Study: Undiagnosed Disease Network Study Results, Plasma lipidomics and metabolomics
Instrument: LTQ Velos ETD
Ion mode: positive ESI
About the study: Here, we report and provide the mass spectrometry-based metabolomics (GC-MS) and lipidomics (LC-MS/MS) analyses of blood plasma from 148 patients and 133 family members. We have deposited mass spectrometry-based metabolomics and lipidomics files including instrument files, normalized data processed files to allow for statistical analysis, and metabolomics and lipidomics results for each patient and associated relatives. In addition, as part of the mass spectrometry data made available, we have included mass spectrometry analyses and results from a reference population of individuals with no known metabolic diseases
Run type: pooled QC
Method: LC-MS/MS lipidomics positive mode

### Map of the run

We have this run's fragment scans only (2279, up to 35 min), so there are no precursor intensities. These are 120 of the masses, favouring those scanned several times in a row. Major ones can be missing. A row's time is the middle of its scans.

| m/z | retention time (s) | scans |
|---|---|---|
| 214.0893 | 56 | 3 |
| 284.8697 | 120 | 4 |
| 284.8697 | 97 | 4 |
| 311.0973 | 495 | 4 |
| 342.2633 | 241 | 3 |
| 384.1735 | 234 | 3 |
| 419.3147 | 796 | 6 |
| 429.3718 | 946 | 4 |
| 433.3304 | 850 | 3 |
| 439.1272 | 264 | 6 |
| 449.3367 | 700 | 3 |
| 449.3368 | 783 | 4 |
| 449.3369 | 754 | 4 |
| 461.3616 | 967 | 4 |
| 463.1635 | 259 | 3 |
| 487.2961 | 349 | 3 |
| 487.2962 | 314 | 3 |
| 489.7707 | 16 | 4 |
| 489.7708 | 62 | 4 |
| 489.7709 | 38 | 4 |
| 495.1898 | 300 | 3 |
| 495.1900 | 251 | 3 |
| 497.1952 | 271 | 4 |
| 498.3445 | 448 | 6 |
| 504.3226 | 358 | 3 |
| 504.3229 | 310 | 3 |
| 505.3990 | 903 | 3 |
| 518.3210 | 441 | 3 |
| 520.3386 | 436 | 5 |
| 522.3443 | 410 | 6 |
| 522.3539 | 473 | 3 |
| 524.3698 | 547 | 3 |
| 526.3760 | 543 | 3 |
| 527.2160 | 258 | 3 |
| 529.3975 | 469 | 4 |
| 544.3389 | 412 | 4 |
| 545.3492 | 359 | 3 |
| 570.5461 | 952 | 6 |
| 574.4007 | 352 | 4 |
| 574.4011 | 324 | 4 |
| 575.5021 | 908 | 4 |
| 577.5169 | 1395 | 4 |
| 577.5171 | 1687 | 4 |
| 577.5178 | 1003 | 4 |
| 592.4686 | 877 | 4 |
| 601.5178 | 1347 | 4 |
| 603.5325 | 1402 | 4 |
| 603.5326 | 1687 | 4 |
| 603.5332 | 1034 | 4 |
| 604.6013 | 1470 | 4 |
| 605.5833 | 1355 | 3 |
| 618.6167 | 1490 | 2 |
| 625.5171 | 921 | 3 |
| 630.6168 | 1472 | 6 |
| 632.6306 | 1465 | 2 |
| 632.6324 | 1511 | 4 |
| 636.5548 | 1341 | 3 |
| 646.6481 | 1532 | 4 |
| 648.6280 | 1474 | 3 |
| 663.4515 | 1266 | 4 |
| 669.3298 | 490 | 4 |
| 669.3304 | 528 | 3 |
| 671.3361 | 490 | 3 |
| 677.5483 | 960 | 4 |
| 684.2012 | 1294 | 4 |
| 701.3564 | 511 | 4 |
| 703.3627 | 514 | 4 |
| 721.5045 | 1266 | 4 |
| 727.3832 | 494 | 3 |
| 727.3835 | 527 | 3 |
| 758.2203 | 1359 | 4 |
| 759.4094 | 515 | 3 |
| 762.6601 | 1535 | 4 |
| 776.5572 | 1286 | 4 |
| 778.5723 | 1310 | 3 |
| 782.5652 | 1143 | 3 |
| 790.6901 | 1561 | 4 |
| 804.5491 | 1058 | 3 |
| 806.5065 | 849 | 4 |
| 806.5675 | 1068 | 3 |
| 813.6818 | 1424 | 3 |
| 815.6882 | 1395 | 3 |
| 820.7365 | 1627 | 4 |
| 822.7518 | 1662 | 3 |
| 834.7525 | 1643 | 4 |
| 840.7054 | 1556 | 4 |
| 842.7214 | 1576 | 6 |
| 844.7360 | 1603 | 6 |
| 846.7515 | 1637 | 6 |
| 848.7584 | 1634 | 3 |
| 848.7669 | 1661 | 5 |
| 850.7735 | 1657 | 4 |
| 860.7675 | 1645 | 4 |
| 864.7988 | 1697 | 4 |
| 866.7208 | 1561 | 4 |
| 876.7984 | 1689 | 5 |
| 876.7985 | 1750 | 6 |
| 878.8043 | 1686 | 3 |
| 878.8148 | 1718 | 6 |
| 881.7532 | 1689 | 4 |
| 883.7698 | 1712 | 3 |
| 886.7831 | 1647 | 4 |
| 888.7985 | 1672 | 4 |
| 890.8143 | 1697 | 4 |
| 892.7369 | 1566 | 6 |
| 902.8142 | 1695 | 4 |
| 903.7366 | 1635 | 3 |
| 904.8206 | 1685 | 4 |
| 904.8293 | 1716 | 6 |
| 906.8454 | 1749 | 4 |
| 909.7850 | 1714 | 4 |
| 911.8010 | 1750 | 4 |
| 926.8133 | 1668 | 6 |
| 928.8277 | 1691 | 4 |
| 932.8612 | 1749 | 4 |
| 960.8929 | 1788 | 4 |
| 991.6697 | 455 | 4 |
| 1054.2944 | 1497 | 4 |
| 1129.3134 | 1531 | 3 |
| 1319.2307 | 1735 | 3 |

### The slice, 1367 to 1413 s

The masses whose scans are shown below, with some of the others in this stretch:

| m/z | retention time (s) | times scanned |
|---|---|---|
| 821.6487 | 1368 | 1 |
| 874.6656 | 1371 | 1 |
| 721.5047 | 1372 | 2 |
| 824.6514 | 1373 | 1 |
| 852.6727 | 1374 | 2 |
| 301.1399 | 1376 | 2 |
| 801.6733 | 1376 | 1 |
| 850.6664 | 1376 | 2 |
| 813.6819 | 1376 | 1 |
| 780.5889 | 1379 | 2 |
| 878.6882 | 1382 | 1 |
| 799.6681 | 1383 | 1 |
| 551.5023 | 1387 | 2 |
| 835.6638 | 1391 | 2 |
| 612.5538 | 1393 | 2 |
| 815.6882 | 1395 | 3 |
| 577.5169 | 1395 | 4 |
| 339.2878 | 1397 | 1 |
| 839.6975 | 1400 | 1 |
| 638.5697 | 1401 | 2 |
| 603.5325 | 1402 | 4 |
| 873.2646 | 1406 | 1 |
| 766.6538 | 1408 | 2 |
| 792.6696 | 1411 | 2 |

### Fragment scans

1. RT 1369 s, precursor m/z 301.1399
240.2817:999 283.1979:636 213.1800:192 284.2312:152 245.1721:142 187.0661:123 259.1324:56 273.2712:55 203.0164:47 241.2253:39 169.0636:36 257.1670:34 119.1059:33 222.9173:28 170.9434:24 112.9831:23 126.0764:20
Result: Tentative composition C16H22NaO4+. This scan alone may not settle the call.

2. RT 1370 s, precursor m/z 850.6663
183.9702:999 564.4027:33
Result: Tentative composition C50H93NO7P+. This scan alone may not settle the call. Much of the strong signal is not assigned to this ion.

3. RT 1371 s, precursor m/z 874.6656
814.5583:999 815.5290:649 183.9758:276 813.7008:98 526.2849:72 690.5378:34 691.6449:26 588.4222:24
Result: Tentative composition C52H93NO7P+. This scan alone may not settle the call. Much of the strong signal is not assigned to this ion.

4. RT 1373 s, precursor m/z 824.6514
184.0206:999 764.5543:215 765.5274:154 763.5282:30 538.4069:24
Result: Tentative composition C48H91NO7P+. Much of the strong signal is not assigned to this ion.

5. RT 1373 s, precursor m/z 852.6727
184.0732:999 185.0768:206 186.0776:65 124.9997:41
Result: Likely the lipid PC O-42:5 (C50H92NO7P, [M+H]+). What was isolated is the M+2 isotope of that ion. Confidence 0.76.

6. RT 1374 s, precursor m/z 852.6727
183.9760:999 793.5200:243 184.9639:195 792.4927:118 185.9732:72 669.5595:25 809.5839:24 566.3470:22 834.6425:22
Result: Tentatively the lipid PC 42:3 (C50H94NO8P, [M+H-H2O]+). What was isolated is the M+2 isotope of that ion. Confidence 0.63.

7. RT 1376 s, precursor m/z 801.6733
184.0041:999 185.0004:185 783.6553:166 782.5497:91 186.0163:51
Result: Tentative composition C46H92N2O6P+. What was isolated is the M+2 isotope of that ion.

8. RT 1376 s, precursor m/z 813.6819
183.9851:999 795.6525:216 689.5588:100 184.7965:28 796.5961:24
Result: The ion is C47H94N2O6P+. This scan alone may not settle the call. Much of the strong signal is not assigned to this ion.

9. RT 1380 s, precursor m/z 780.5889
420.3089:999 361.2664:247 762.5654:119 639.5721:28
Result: Tentative composition C45H83NO7P+. Confidence 0.82. Class: Glycerophospholipids. This scan alone may not settle the call.
Annotated peaks: 420.3089 C25H42NO4+

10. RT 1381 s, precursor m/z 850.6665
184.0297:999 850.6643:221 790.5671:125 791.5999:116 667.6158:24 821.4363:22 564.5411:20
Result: Tentative composition C50H93NO7P+. This scan alone may not settle the call. Confidence 0.78.

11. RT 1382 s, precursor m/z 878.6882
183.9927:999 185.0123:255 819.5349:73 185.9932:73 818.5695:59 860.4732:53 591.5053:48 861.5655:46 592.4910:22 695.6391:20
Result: Tentative composition C52H95NO7P+. What was isolated is the M+2 isotope of that ion. Confidence 0.62.

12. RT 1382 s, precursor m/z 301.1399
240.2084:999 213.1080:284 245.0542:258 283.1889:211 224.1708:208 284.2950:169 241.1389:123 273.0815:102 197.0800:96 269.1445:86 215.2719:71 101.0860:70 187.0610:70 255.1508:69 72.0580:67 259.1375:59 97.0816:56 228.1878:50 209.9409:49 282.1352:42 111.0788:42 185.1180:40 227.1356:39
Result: The ion is C16H22NaO4+. Another ion of the same compound would help confirm this.

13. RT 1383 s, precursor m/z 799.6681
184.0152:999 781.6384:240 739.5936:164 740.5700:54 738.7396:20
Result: Likely the lipid SM 41:2;O2 (C46H91N2O6P, [M+H]+). This scan alone may not settle the call. Confidence 0.83.
Annotated peaks: 184.0152 C7H7NO3P+

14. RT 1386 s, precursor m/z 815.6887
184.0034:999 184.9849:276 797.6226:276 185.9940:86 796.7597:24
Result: Tentative composition C47H94N2O6P+. What was isolated is the M+2 isotope of that ion.

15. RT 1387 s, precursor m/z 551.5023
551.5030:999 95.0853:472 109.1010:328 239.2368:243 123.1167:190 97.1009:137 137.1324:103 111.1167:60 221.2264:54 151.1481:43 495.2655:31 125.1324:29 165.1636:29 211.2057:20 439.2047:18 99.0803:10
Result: The ion is C35H67O4+. Confidence 1.00. Class: Glycerolipids.
Annotated peaks: 551.5030 C35H67O4+ precursor; 239.2368 C16H31O+; 221.2264 C16H29+; 211.2057 C14H27O+; 165.1636 C12H21+; 151.1481 C11H19+; 137.1324 C10H17+; 125.1324 C9H17+; 123.1167 C9H15+; 111.1167 C8H15+; 109.1010 C8H13+; 97.1009 C7H13+; 95.0853 C7H11+

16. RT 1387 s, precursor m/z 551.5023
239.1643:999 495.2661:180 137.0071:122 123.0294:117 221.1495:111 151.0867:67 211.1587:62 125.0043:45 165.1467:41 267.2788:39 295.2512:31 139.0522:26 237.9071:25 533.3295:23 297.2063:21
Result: The ion is C35H67O4+. Confidence 0.98. Class: Glycerolipids. This scan alone may not settle the call.
Annotated peaks: 239.1643 C14H23O3+

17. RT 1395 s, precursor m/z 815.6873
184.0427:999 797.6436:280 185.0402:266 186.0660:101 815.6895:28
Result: Tentatively the lipid SM 42:2;O2 (C47H93N2O6P, [M+H]+). What was isolated is the M+2 isotope of that ion. Confidence 0.56.

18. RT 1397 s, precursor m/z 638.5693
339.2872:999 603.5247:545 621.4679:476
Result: The ion is C39H76NO5+. This scan alone may not settle the call.

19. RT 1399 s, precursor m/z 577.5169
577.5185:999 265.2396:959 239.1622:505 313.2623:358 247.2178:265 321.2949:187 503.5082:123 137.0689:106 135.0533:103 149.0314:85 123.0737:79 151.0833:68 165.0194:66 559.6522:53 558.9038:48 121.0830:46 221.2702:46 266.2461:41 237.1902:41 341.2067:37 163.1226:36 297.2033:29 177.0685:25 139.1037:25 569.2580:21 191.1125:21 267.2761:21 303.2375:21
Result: The ion is C37H69O4+. This scan alone may not settle the call. Much of the strong signal is not assigned to this ion.

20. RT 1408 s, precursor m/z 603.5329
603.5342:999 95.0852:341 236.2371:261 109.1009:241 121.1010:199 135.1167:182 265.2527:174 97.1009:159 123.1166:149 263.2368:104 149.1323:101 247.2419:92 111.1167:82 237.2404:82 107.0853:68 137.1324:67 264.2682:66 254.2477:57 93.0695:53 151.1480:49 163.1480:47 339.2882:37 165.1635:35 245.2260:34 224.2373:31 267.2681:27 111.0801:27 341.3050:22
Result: C39H71O4+; most likely C39H72O5 as [M+H-H2O]+. No structure assigned. Confidence 0.87.
Annotated peaks: 603.5342 C39H71O4+ precursor; 341.3050 C21H41O3+; 339.2882 C21H39O3+; 267.2681 C18H35O+; 265.2527 C18H33O+; 263.2368 C18H31O+; 247.2419 C18H31+; 245.2260 C18H29+; 165.1635 C12H21+; 163.1480 C12H19+; 151.1480 C11H19+; 149.1323 C11H17+; 137.1324 C10H17+; 135.1167 C10H15+; 123.1166 C9H15+; 121.1010 C9H13+; 111.1167 C8H15+; 111.0801 C7H11O+; 109.1009 C8H13+; 107.0853 C8H11+; 97.1009 C7H13+; 95.0852 C7H11+; 93.0695 C7H9+

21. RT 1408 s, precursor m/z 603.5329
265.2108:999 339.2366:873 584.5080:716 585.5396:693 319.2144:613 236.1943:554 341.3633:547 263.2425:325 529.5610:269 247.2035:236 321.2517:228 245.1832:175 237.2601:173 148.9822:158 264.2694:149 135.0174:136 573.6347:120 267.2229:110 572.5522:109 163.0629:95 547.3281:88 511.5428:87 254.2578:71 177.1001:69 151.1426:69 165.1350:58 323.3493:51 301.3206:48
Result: Tentative composition C39H71O4+. Much of the strong signal is not assigned to this ion.

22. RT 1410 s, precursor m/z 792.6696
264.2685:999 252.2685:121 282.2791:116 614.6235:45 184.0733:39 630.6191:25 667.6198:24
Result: Likely the lipid HexCer 42:2;O2 (C48H91NO8, [M+H-H2O]+). Confidence 0.82.
Annotated peaks: 614.6235 C42H80NO+; 282.2791 C18H36NO+; 264.2685 C18H34N+; 252.2685 C17H34N+

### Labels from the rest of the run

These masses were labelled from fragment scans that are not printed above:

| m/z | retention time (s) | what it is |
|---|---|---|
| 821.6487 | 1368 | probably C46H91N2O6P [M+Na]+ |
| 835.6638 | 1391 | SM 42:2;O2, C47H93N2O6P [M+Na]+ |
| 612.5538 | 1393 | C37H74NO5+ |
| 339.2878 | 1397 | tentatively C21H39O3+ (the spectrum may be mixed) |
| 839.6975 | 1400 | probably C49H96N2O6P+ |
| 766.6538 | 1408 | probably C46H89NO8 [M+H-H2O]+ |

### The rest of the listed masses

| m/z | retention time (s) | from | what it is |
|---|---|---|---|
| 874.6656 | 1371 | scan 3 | tentatively C52H93NO7P+ (the spectrum may be mixed) |
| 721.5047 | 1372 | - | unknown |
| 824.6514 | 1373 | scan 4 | tentatively C48H91NO7P+ (the spectrum may be mixed) |
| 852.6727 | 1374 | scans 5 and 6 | perhaps an isotope peak of C50H93NO7P+ |
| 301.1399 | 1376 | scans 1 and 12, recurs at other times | tentatively C16H22NaO4+ (perhaps background, or a peak's tail) |
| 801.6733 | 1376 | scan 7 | perhaps an isotope peak of C46H92N2O6P+ |
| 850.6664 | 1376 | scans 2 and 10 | tentatively C50H93NO7P+ (the spectrum may be mixed) |
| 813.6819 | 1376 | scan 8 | probably C47H94N2O6P+ (the spectrum may be mixed) |
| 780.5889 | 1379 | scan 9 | tentatively C45H83NO7P+ |
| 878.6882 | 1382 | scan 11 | perhaps an isotope peak of C52H95NO7P+ |
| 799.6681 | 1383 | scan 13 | likely SM 41:2;O2, C46H91N2O6P [M+H]+ |
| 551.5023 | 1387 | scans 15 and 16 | C35H67O4+ |
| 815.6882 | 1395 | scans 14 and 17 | perhaps an isotope peak of C47H94N2O6P+ |
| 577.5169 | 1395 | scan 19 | probably C37H69O4+ (the spectrum may be mixed) |
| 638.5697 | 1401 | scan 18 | probably C39H76NO5+ |
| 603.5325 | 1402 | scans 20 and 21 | probably C39H72O5 [M+H-H2O]+ |
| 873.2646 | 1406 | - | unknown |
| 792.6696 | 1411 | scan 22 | likely HexCer 42:2;O2, C48H91NO8 [M+H-H2O]+ |